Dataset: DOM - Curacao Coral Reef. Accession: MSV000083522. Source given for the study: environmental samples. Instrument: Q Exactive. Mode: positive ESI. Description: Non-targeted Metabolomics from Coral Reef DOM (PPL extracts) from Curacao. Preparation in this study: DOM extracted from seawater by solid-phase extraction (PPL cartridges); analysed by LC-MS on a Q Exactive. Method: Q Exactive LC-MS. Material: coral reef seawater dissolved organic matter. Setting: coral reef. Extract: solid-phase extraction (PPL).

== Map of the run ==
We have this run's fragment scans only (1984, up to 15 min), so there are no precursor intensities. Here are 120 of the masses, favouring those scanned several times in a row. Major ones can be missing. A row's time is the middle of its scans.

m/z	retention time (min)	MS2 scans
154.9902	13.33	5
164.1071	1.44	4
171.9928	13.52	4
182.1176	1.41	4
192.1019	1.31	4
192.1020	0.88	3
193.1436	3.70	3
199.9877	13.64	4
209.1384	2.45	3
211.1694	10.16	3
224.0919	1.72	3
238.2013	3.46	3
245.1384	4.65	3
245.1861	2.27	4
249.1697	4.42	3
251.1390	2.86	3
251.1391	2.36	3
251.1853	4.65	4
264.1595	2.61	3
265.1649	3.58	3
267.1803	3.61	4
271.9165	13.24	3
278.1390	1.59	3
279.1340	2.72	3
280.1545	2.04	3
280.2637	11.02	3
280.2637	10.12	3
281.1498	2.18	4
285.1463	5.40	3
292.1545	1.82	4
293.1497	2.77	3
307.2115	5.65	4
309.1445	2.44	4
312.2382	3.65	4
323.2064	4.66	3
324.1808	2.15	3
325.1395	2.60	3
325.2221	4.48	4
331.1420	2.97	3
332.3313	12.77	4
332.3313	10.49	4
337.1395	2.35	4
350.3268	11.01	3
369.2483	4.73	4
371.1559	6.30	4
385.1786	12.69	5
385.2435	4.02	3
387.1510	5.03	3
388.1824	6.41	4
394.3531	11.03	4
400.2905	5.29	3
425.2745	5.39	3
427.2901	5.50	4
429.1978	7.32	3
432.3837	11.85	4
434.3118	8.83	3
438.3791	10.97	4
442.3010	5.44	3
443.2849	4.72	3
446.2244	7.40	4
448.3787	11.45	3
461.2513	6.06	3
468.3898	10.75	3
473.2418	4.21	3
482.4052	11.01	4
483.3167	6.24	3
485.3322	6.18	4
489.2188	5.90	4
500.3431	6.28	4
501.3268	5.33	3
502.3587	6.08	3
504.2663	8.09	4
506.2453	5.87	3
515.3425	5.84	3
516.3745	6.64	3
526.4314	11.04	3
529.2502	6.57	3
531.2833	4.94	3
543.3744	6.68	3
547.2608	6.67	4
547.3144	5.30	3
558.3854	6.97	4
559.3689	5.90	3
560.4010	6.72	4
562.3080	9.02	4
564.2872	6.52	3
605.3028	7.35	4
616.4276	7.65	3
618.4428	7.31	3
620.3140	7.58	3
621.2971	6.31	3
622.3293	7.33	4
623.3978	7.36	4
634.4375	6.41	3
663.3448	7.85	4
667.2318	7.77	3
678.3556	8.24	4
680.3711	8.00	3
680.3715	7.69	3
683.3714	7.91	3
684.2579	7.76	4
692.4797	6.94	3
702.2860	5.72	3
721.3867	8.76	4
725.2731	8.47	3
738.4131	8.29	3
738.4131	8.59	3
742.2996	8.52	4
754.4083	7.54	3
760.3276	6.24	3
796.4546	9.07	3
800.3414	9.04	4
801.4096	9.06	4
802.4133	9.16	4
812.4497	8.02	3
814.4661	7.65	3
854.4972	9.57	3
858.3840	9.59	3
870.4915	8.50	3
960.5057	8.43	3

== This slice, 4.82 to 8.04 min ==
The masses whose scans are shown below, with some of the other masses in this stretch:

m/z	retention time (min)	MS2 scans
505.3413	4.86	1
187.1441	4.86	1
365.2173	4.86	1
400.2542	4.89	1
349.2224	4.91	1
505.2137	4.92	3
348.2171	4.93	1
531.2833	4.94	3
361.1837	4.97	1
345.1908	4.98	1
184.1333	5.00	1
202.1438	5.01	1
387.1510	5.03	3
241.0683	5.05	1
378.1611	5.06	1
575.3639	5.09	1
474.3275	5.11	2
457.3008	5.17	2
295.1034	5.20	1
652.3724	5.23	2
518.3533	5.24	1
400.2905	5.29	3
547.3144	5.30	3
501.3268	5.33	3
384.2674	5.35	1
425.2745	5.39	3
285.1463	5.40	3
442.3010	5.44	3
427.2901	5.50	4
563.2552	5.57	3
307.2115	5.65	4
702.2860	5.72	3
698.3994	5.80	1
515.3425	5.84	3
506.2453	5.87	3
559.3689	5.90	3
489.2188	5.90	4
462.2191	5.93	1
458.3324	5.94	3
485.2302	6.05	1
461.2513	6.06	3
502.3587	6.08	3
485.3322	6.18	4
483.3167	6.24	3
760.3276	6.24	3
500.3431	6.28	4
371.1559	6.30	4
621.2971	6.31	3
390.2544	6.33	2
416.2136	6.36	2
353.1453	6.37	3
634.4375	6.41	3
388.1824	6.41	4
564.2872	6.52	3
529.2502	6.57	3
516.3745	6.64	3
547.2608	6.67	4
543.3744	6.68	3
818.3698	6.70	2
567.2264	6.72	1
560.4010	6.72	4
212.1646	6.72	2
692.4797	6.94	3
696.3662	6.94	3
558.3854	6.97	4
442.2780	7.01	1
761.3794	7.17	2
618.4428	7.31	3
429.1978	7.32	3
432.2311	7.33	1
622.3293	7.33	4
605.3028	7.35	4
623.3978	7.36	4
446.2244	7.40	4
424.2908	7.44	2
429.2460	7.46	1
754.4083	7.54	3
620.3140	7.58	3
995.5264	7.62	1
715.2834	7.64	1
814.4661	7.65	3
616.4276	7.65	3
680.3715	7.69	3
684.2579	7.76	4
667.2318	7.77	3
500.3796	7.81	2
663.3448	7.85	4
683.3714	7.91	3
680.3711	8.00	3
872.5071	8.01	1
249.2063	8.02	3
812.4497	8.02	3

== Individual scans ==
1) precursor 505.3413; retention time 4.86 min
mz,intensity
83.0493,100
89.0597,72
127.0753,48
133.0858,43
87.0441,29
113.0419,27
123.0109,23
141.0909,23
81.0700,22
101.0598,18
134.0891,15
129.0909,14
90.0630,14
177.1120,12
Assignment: By mass alone: 141.0909 C8H13O2+, 133.0858 C6H13O3+, 129.0909 C7H13O2+, 127.0753 C7H11O2+, 101.0598 C5H9O2+, 89.0597 C4H9O2+, 87.0441 C4H7O2+, 83.0493 C5H7O+, 81.0700 C6H9+. Possible markers: 133.0858 (polyethylene glycol unit), 89.0597 (polyethylene glycol unit). Candidate ion formulas, none certain: C24H49N4O5S+ 0.15.

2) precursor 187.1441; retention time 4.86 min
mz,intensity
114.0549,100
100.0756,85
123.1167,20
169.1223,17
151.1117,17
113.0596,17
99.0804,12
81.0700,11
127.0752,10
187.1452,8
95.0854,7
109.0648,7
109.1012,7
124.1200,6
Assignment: Ion C9H19N2O2+, likely [M+H]+ of C9H18N2O2; structure open. (p = 0.84).
Peak formulas, by exact mass: 81.0700 C6H9+; 95.0854 C7H11+ loss of C2H8N2O2; 99.0804 C6H11O+ loss of C3H8N2O; 100.0756 C5H10NO+ loss of C4H9NO; 109.0648 C7H9O+; 109.1012 C8H13+ loss of CH6N2O2; 113.0596 C6H9O2+ loss of C3H10N2; 114.0549 C5H8NO2+ loss of C4H11N; 127.0752 C7H11O2+ loss of C2H8N2; 187.1452 C9H19N2O2+ precursor

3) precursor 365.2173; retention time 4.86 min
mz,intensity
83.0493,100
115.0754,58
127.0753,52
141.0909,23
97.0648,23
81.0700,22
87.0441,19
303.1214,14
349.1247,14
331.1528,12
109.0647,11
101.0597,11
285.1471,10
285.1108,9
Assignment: Best ion formula, uncertain: C17H33O8+. (p = 0.83).
Peak formulas, by exact mass: 81.0700 C6H9+; 83.0493 C5H7O+; 87.0441 C4H7O2+; 97.0648 C6H9O+; 101.0597 C5H9O2+; 109.0647 C7H9O+; 115.0754 C6H11O2+; 127.0753 C7H11O2+; 141.0909 C8H13O2+
Candidates for C17H32O8 [M+H]+, with the chance of each: bis[2-(2-methoxyethoxy)ethyl] 3,3-dimethylpentanedioate, COCCOCCOC(=O)CC(C)(C)CC(=O)OCCOCCOC (0.14); COC1C(C)OC(C)C(OCC2OC(C)C(OC)C(O)C2OC)C1O (0.13); bis[2-(2-methoxyethoxy)ethyl] 3-ethylpentanedioate, CCC(CC(=O)OCCOCCOC)CC(=O)OCCOCCOC (0.08); other (0.65)

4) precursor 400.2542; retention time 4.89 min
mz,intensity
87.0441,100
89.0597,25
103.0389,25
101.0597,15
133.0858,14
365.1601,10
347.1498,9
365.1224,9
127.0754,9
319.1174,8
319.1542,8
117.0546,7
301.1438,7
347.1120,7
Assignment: Ion C17H38NO9+, likely [M+NH4]+ of C17H34O9; structure open. (p = 0.98).
Peak formulas, by exact mass: 87.0441 C4H7O2+; 89.0597 C4H9O2+; 101.0597 C5H9O2+; 103.0389 C4H7O3+; 117.0546 C5H9O3+; 127.0754 C7H11O2+; 133.0858 C6H13O3+

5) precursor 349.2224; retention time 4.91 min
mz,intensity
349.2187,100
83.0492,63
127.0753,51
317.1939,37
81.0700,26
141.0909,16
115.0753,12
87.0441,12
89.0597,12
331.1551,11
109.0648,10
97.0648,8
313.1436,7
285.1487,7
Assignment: By mass alone: 141.0909 C8H13O2+, 127.0753 C7H11O2+, 115.0753 C6H11O2+, 109.0648 C7H9O+, 97.0648 C6H9O+, 89.0597 C4H9O2+, 87.0441 C4H7O2+, 83.0492 C5H7O+, 81.0700 C6H9+. Possible markers: 89.0597 (polyethylene glycol unit).

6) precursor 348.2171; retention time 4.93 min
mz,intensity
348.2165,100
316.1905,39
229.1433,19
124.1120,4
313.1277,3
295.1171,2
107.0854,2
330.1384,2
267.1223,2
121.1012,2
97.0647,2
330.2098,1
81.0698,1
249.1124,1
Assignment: Ion C20H30NO4+, likely [M+H]+ of C20H29NO4; structure open. (p = 0.83).
Peak formulas, by exact mass: 97.0647 C6H9O+; 107.0854 C8H11+; 121.1012 C9H13+; 124.1120 C8H14N+; 229.1433 C12H21O4+; 316.1905 C19H26NO3+ loss of CH4O; 348.2165 C20H30NO4+ precursor

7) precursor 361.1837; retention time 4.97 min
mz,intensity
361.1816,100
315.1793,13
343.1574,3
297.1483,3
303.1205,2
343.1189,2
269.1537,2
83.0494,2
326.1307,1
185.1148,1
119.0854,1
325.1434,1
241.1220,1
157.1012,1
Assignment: Best ion formula, uncertain: C15H30NaO8+. Another ion of the same compound would help confirm this.

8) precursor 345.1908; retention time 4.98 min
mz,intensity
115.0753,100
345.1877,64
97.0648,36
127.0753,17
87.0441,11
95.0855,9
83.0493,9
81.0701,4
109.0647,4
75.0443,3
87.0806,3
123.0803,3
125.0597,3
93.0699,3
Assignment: Candidate ion formulas, none certain: C17H29O7+ 0.90. Assuming C17H29O7+: fragment formulas: 127.0753 C7H11O2+, 115.0753 C6H11O2+, 97.0648 C6H9O+, 95.0855 C7H11+, 87.0441 C4H7O2+, 83.0493 C5H7O+.

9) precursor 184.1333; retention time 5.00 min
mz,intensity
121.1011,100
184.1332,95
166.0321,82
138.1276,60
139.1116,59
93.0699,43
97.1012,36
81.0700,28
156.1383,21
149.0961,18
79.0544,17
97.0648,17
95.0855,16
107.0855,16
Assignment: The ion is C10H18NO2+. (p = 1.00).
Peak formulas, by exact mass: 79.0544 C6H7+; 81.0700 C6H9+; 93.0699 C7H9+ loss of C3H9NO2; 95.0855 C7H11+ loss of C3H7NO2; 97.0648 C6H9O+ loss of C4H9NO; 97.1012 C7H13+ loss of C3H5NO2; 107.0855 C8H11+ loss of C2H7NO2; 121.1011 C9H13+ loss of CH5NO2; 138.1276 C9H16N+ loss of CH2O2; 139.1116 C9H15O+ loss of CH3NO; 149.0961 C10H13O+ loss of H2O + NH3; 156.1383 C9H18NO+ loss of CO; 184.1332 C10H18NO2+ precursor

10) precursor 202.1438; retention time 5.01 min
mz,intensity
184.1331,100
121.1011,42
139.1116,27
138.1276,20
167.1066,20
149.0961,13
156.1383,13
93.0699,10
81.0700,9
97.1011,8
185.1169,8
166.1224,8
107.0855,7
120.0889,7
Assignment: [M+H]+ of C10H19NO3; best candidate, uncertain: 10-amino-10-oxodecanoic acid, NC(=O)CCCCCCCCC(=O)O. (p = 0.61). Likely class: Fatty Acyls.
Peak formulas, by exact mass: 81.0700 C6H9+; 93.0699 C7H9+; 97.1011 C7H13+; 107.0855 C8H11+; 121.1011 C9H13+; 138.1276 C9H16N+ loss of CH2O2 + H2O; 139.1116 C9H15O+ loss of CH5NO2; 149.0961 C10H13O+ loss of 2 H2O + NH3; 156.1383 C9H18NO+ loss of CH2O2; 166.1224 C10H16NO+ loss of 2 H2O; 167.1066 C10H15O2+ loss of H2O + NH3; 184.1331 C10H18NO2+ loss of H2O; 185.1169 C10H17O3+ loss of NH3
Candidates for C10H19NO3 [M+H]+, with the chance of each: 10-amino-10-oxodecanoic acid, NC(=O)CCCCCCCCC(=O)O (0.61); 8-amino-3,6-dimethyl-8-oxooctanoic acid, CC(CCC(C)CC(=O)O)CC(N)=O (0.08); other (0.31)

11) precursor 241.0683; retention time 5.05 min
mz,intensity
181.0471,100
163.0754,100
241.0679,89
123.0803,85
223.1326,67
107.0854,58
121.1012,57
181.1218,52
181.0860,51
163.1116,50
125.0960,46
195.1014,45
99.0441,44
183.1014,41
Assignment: Ion C9H14NaO6+, likely [M+Na]+ of C9H14O6; structure open. (p = 0.98).
Peak formulas, by exact mass: 99.0441 C5H7O2+; 123.0803 C8H11O+; 181.0471 C7H10NaO4+ loss of C2H4O2; 241.0679 C9H14NaO6+ precursor
Candidates for C9H14O6 [M+Na]+, with the chance of each: triacetin, CC(=O)OCC(COC(C)=O)OC(C)=O (0.19); 1,1-diacetyloxypropan-2-yl acetate, CC(=O)OC(C)C(OC(C)=O)OC(C)=O (0.08); other (0.73)

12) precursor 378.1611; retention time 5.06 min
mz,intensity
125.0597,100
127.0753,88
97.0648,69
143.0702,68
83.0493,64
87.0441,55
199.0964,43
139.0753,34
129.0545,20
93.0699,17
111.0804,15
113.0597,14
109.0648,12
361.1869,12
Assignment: Candidate ion formulas, none certain: C12H28NO12+ 0.81. The first would be C12H24O12 as [M+NH4]+. Assuming C12H28NO12+: peaks explained: 199.0964 C10H15O4+, 143.0702 C7H11O3+, 139.0753 C8H11O2+, 129.0545 C6H9O3+, 127.0753 C7H11O2+, 125.0597 C7H9O2+, 113.0597 C6H9O2+, 111.0804 C7H11O+, 109.0648 C7H9O+, 97.0648 C6H9O+, 93.0699 C7H9+, 87.0441 C4H7O2+, 83.0493 C5H7O+.

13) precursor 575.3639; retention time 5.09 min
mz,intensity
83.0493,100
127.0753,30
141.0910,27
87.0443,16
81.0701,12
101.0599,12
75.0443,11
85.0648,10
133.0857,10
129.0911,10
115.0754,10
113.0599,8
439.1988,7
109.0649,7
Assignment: The ion is C26H55O13+. Another ion of the same compound would help confirm this. (p = 0.93).
Peak formulas, by exact mass: 75.0443 C3H7O2+; 81.0701 C6H9+; 83.0493 C5H7O+; 85.0648 C5H9O+; 87.0443 C4H7O2+; 101.0599 C5H9O2+; 109.0649 C7H9O+; 113.0599 C6H9O2+; 115.0754 C6H11O2+; 127.0753 C7H11O2+; 129.0911 C7H13O2+; 133.0857 C6H13O3+; 141.0910 C8H13O2+

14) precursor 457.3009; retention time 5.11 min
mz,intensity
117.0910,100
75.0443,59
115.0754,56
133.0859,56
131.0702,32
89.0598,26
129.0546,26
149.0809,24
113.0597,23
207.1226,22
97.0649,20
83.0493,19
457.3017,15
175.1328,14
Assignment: Ion C21H45O10+, likely [M+H]+ of C21H44O10; structure open. (p = 0.89).
Peak formulas, by exact mass: 75.0443 C3H7O2+; 83.0493 C5H7O+; 89.0598 C4H9O2+; 97.0649 C6H9O+; 113.0597 C6H9O2+; 115.0754 C6H11O2+; 117.0910 C6H13O2+; 129.0546 C6H9O3+; 131.0702 C6H11O3+; 133.0859 C6H13O3+; 149.0809 C6H13O4+; 175.1328 C9H19O3+; 207.1226 C9H19O5+; 457.3017 C21H45O10+ precursor

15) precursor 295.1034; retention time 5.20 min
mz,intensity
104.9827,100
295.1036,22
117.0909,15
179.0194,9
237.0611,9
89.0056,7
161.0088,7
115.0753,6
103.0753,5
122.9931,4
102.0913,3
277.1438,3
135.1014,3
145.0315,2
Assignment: Best ion formula, uncertain: C12H23O4S2+. Another ion of the same compound would help confirm this. (p = 0.88).
Peak formulas, by exact mass: 89.0056 C3H5OS+; 103.0753 C5H11O2+; 104.9827 C3H5S2+; 115.0753 C6H11O2+; 117.0909 C6H13O2+; 161.0088 C6H9OS2+; 179.0194 C6H11O2S2+; 237.0611 C9H17O3S2+ loss of C3H6O; 295.1036 C12H23O4S2+ precursor

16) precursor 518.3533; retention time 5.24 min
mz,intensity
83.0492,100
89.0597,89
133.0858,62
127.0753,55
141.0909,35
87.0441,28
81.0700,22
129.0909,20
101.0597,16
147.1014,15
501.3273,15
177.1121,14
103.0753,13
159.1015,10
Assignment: Ion C23H52NO11+, likely [M+NH4]+ of C23H48O11; structure open. (p = 0.79).
Peak formulas, by exact mass: 81.0700 C6H9+; 83.0492 C5H7O+; 87.0441 C4H7O2+; 89.0597 C4H9O2+; 101.0597 C5H9O2+; 103.0753 C5H11O2+; 127.0753 C7H11O2+; 129.0909 C7H13O2+; 133.0858 C6H13O3+; 141.0909 C8H13O2+; 147.1014 C7H15O3+; 159.1015 C8H15O3+; 177.1121 C8H17O4+; 501.3273 C23H49O11+ loss of NH3

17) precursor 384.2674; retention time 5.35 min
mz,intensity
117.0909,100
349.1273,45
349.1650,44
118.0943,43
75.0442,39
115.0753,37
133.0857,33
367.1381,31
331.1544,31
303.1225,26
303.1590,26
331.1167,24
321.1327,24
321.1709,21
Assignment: By mass alone: 133.0857 C6H13O3+, 117.0909 C6H13O2+, 115.0753 C6H11O2+, 75.0442 C3H7O2+. Possible markers: 133.0857 (polyethylene glycol unit).

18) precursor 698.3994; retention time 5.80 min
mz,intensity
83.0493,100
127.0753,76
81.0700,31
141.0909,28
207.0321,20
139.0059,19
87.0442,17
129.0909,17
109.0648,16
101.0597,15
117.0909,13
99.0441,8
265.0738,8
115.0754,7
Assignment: By mass alone: 141.0909 C8H13O2+, 129.0909 C7H13O2+, 127.0753 C7H11O2+, 117.0909 C6H13O2+, 115.0754 C6H11O2+, 109.0648 C7H9O+, 101.0597 C5H9O2+, 99.0441 C5H7O2+, 87.0442 C4H7O2+, 83.0493 C5H7O+, 81.0700 C6H9+.

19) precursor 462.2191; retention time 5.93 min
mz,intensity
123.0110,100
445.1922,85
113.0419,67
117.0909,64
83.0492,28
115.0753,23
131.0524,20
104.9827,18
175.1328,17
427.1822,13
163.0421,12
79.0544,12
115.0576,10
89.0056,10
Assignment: Neutral losses: NH3 to 445.1922, H2O + NH3 to 427.1822. Candidate ion formulas, none certain: C25H33N3NaO2S+ 0.54. The first would be C25H33N3O2S as [M+Na]+. Assuming C25H33N3NaO2S+: peaks explained: 445.1922 C25H30N2NaO2S+, 131.0524 C6H11OS+, 117.0909 C6H13O2+, 115.0753 C6H11O2+, 115.0576 C6H11S+, 113.0419 C6H9S+, 89.0056 C3H5OS+, 83.0492 C5H7O+, 79.0544 C6H7+.

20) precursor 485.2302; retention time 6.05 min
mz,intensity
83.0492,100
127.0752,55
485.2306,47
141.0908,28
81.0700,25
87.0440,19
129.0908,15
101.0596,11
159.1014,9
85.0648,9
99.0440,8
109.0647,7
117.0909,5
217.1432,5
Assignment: Candidate ion formulas, none certain: C24H38O8P+ 0.84. Assuming C24H38O8P+: fragment formulas: 217.1432 C11H21O4+, 159.1014 C8H15O3+, 141.0908 C8H13O2+, 129.0908 C7H13O2+, 127.0752 C7H11O2+, 117.0909 C6H13O2+, 109.0647 C7H9O+, 101.0596 C5H9O2+, 99.0440 C5H7O2+, 87.0440 C4H7O2+, 85.0648 C5H9O+, 83.0492 C5H7O+, 81.0700 C6H9+.

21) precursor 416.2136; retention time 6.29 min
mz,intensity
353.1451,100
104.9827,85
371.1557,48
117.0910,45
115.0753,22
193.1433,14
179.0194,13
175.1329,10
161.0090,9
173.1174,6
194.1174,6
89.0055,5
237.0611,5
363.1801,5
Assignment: Neutral losses: C2H7N to 371.1557. By mass alone: 173.1174 C9H17O3+, 117.0910 C6H13O2+, 115.0753 C6H11O2+. Candidate ion formulas, none certain: C17H38NO6S2+ 0.16.

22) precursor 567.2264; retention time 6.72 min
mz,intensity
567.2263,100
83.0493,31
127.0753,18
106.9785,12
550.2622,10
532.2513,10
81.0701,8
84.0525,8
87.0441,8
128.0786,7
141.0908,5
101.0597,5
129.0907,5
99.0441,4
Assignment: By mass alone: 141.0908 C8H13O2+, 129.0907 C7H13O2+, 127.0753 C7H11O2+, 101.0597 C5H9O2+, 99.0441 C5H7O2+, 87.0441 C4H7O2+, 83.0493 C5H7O+, 81.0701 C6H9+.

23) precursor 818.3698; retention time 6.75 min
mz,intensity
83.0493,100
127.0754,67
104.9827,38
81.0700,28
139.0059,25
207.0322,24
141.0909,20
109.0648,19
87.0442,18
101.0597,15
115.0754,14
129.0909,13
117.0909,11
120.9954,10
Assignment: By mass alone: 141.0909 C8H13O2+, 129.0909 C7H13O2+, 127.0754 C7H11O2+, 117.0909 C6H13O2+, 115.0754 C6H11O2+, 109.0648 C7H9O+, 101.0597 C5H9O2+, 87.0442 C4H7O2+, 83.0493 C5H7O+, 81.0700 C6H9+.

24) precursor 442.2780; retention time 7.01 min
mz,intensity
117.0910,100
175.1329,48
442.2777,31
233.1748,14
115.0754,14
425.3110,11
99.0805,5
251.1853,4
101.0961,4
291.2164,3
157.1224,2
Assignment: Ion C21H41NNaO7+, likely [M+Na]+ of C21H41NO7; structure open. Another ion of the same compound would help confirm this. (p = 0.78).
Peak formulas, by exact mass: 99.0805 C6H11O+; 101.0961 C6H13O+; 115.0754 C6H11O2+; 117.0910 C6H13O2+; 175.1329 C9H19O3+; 233.1748 C12H25O4+; 251.1853 C12H27O5+; 442.2777 C21H41NNaO7+ precursor

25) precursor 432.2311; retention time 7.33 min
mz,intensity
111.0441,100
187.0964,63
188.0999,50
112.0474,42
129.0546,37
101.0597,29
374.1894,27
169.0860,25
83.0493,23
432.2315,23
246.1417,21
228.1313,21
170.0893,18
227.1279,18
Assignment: By mass alone: 169.0860 C9H13O3+, 129.0546 C6H9O3+, 111.0441 C6H7O2+, 101.0597 C5H9O2+, 83.0493 C5H7O+.

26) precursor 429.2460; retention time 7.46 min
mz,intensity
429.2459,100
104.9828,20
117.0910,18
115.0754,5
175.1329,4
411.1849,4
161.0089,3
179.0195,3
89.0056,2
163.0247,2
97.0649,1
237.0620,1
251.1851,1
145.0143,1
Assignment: Ion C20H38NaO8+, likely [M+Na]+ of C20H38O8; structure open. Another ion of the same compound would help confirm this. (p = 0.78).
Peak formulas, by exact mass: 97.0649 C6H9O+; 104.9828 C2HO5+; 115.0754 C6H11O2+; 117.0910 C6H13O2+; 161.0089 C5H5O6+; 175.1329 C9H19O3+; 179.0195 C5H7O7+; 251.1851 C12H27O5+; 429.2459 C20H38NaO8+ precursor

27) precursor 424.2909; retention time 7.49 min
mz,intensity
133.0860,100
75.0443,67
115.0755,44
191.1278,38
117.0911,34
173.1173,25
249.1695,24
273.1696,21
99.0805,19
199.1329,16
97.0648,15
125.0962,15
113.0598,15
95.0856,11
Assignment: Appears at about the same time as scan 26, and the two masses fit one molecule, C20H38O8, as [M+Na]+ there and [M+NH4]+ here. That would make the ion C20H42NO8+.
Peak formulas, by exact mass: 75.0443 C3H7O2+; 95.0856 C7H11+; 97.0648 C6H9O+; 99.0805 C6H11O+; 113.0598 C6H9O2+; 115.0755 C6H11O2+; 117.0911 C6H13O2+; 125.0962 C8H13O+; 133.0860 C6H13O3+; 173.1173 C9H17O3+; 191.1278 C9H19O4+; 199.1329 C11H19O3+; 249.1695 C12H25O5+

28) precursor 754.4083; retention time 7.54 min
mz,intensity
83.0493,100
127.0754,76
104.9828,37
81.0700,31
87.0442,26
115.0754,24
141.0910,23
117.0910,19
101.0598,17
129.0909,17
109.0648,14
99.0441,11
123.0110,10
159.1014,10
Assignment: By mass alone: 159.1014 C8H15O3+, 141.0910 C8H13O2+, 129.0909 C7H13O2+, 127.0754 C7H11O2+, 117.0910 C6H13O2+, 115.0754 C6H11O2+, 109.0648 C7H9O+, 101.0598 C5H9O2+, 99.0441 C5H7O2+, 87.0442 C4H7O2+, 83.0493 C5H7O+, 81.0700 C6H9+. Candidate ion formulas, none certain: C45H60N3O3S2+ 0.25.

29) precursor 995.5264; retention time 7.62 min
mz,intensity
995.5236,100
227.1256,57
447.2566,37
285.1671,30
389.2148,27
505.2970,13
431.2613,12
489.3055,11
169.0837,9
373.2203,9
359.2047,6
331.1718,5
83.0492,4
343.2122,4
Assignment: By mass alone: 83.0492 C5H7O+.

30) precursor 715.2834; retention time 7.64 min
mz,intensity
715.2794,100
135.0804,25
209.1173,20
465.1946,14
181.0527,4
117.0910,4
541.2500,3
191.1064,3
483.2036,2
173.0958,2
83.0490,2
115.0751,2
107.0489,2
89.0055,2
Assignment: By mass alone: 135.0804 C9H11O+, 117.0910 C6H13O2+, 115.0751 C6H11O2+, 107.0489 C7H7O+, 83.0490 C5H7O+. Candidate ion formulas, none certain: C34H51O12S2+ 0.13.

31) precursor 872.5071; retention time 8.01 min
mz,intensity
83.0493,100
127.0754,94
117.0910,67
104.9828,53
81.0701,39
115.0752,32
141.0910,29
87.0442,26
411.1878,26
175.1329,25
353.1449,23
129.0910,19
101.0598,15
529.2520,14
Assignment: By mass alone: 141.0910 C8H13O2+, 129.0910 C7H13O2+, 127.0754 C7H11O2+, 117.0910 C6H13O2+, 115.0752 C6H11O2+, 101.0598 C5H9O2+, 87.0442 C4H7O2+, 83.0493 C5H7O+, 81.0701 C6H9+.

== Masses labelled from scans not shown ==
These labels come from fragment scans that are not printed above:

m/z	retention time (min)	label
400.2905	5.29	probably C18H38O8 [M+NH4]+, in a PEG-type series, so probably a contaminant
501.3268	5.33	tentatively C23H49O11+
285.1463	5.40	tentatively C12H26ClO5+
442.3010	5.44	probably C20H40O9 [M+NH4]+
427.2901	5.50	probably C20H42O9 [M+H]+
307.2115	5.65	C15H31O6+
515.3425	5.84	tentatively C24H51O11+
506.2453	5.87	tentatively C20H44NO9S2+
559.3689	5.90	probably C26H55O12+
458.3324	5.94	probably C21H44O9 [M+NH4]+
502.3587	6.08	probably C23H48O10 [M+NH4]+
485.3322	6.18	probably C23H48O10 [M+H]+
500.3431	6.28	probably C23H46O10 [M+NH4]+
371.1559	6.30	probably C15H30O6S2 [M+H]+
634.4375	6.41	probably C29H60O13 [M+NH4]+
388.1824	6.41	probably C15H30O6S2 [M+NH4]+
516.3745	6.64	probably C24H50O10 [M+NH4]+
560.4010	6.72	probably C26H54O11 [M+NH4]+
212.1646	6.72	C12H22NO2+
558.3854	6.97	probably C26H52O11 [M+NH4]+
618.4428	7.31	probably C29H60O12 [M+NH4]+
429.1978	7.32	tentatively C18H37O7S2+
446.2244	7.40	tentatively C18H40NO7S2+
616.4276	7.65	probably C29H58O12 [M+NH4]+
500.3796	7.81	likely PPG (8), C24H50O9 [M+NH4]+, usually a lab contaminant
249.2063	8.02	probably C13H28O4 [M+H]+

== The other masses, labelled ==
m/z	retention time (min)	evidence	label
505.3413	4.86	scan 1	not assigned
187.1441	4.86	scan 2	probably C9H18N2O2 [M+H]+
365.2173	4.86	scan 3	tentatively C17H33O8+
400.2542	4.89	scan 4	probably C17H34O9 [M+NH4]+
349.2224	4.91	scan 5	not assigned
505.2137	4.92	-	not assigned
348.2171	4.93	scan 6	probably C20H29NO4 [M+H]+
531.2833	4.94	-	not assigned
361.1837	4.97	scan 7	tentatively C15H30NaO8+
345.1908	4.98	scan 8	not assigned
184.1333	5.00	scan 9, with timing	probably [M+H-H2O]+ of the molecule that gives 202.1438 (tentatively 10-amino-10-oxodecanoic acid)
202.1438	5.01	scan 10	tentatively 10-amino-10-oxodecanoic acid, C10H19NO3 [M+H]+
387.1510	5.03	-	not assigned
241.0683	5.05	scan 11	probably C9H14O6 [M+Na]+
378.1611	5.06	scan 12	not assigned
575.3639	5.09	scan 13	probably C26H55O13+
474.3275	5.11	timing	probably [M+NH4]+ of the molecule that gives 457.3008 (C21H44O10)
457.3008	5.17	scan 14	probably C21H44O10 [M+H]+
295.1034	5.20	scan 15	tentatively C12H23O4S2+
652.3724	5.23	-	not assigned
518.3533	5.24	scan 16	probably C23H48O11 [M+NH4]+, in a PEG-type series, so probably a contaminant
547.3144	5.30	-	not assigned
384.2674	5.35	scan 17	not assigned
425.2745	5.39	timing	probably [M+H]+ of the molecule that gives 442.3010 (C20H40O9)
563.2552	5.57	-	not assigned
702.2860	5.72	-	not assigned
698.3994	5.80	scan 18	not assigned
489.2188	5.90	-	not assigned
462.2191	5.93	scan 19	not assigned
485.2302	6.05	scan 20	not assigned
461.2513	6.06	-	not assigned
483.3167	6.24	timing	probably [M+H]+ of the molecule that gives 500.3431 (C23H46O10)
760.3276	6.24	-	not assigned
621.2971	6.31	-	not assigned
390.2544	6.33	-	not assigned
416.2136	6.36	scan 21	not assigned
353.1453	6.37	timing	probably [M+H-H2O]+ of the molecule that gives 371.1559 (C15H30O6S2)
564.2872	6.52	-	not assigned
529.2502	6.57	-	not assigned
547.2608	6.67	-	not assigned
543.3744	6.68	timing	probably [M+H]+ of the molecule that gives 560.4010 (C26H54O11)
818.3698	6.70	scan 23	not assigned
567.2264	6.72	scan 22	not assigned
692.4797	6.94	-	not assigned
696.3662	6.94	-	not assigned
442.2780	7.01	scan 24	probably C21H41NO7 [M+Na]+
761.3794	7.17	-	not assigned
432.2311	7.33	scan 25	not assigned
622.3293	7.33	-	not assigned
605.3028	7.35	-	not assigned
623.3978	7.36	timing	probably [M+Na]+ of the molecule that gives 618.4428 (C29H60O12)
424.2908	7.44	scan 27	probably C20H38O8 [M+NH4]+
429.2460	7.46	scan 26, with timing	probably [M+Na]+ of the molecule that gives 424.2908 (C20H38O8)
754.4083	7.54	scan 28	not assigned
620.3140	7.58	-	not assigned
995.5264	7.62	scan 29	not assigned
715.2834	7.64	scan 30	not assigned
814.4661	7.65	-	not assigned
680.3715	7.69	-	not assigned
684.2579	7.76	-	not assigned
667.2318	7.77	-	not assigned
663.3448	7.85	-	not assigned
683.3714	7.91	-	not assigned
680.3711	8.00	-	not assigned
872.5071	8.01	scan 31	not assigned
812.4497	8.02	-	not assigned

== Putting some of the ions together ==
- At 5.01 min, 2 masses probably come from one molecule, tentatively 10-amino-10-oxodecanoic acid (C10H19NO3): 202.1438 [M+H]+ and 184.1333 [M+H-H2O]+.
- At 5.17 min, 2 masses probably come from one molecule, C21H44O10: 457.3008 [M+H]+ and 474.3275 [M+NH4]+.
- At 5.44 min, 2 masses probably come from one molecule, C20H40O9: 442.3010 [M+NH4]+ and 425.2745 [M+H]+.
- At 6.28 min, 2 masses probably come from one molecule, C23H46O10: 500.3431 [M+NH4]+ and 483.3167 [M+H]+.
- At 6.30 min, 2 masses probably come from one molecule, C15H30O6S2: 371.1559 [M+H]+ and 353.1453 [M+H-H2O]+.
- At 6.72 min, 2 masses probably come from one molecule, C26H54O11: 560.4010 [M+NH4]+ and 543.3744 [M+H]+.
- At 7.31 min, 2 masses probably come from one molecule, C29H60O12: 618.4428 [M+NH4]+ and 623.3978 [M+Na]+.
- At 7.44 min, 2 masses probably come from one molecule, C20H38O8: 424.2908 [M+NH4]+ and 429.2460 [M+Na]+.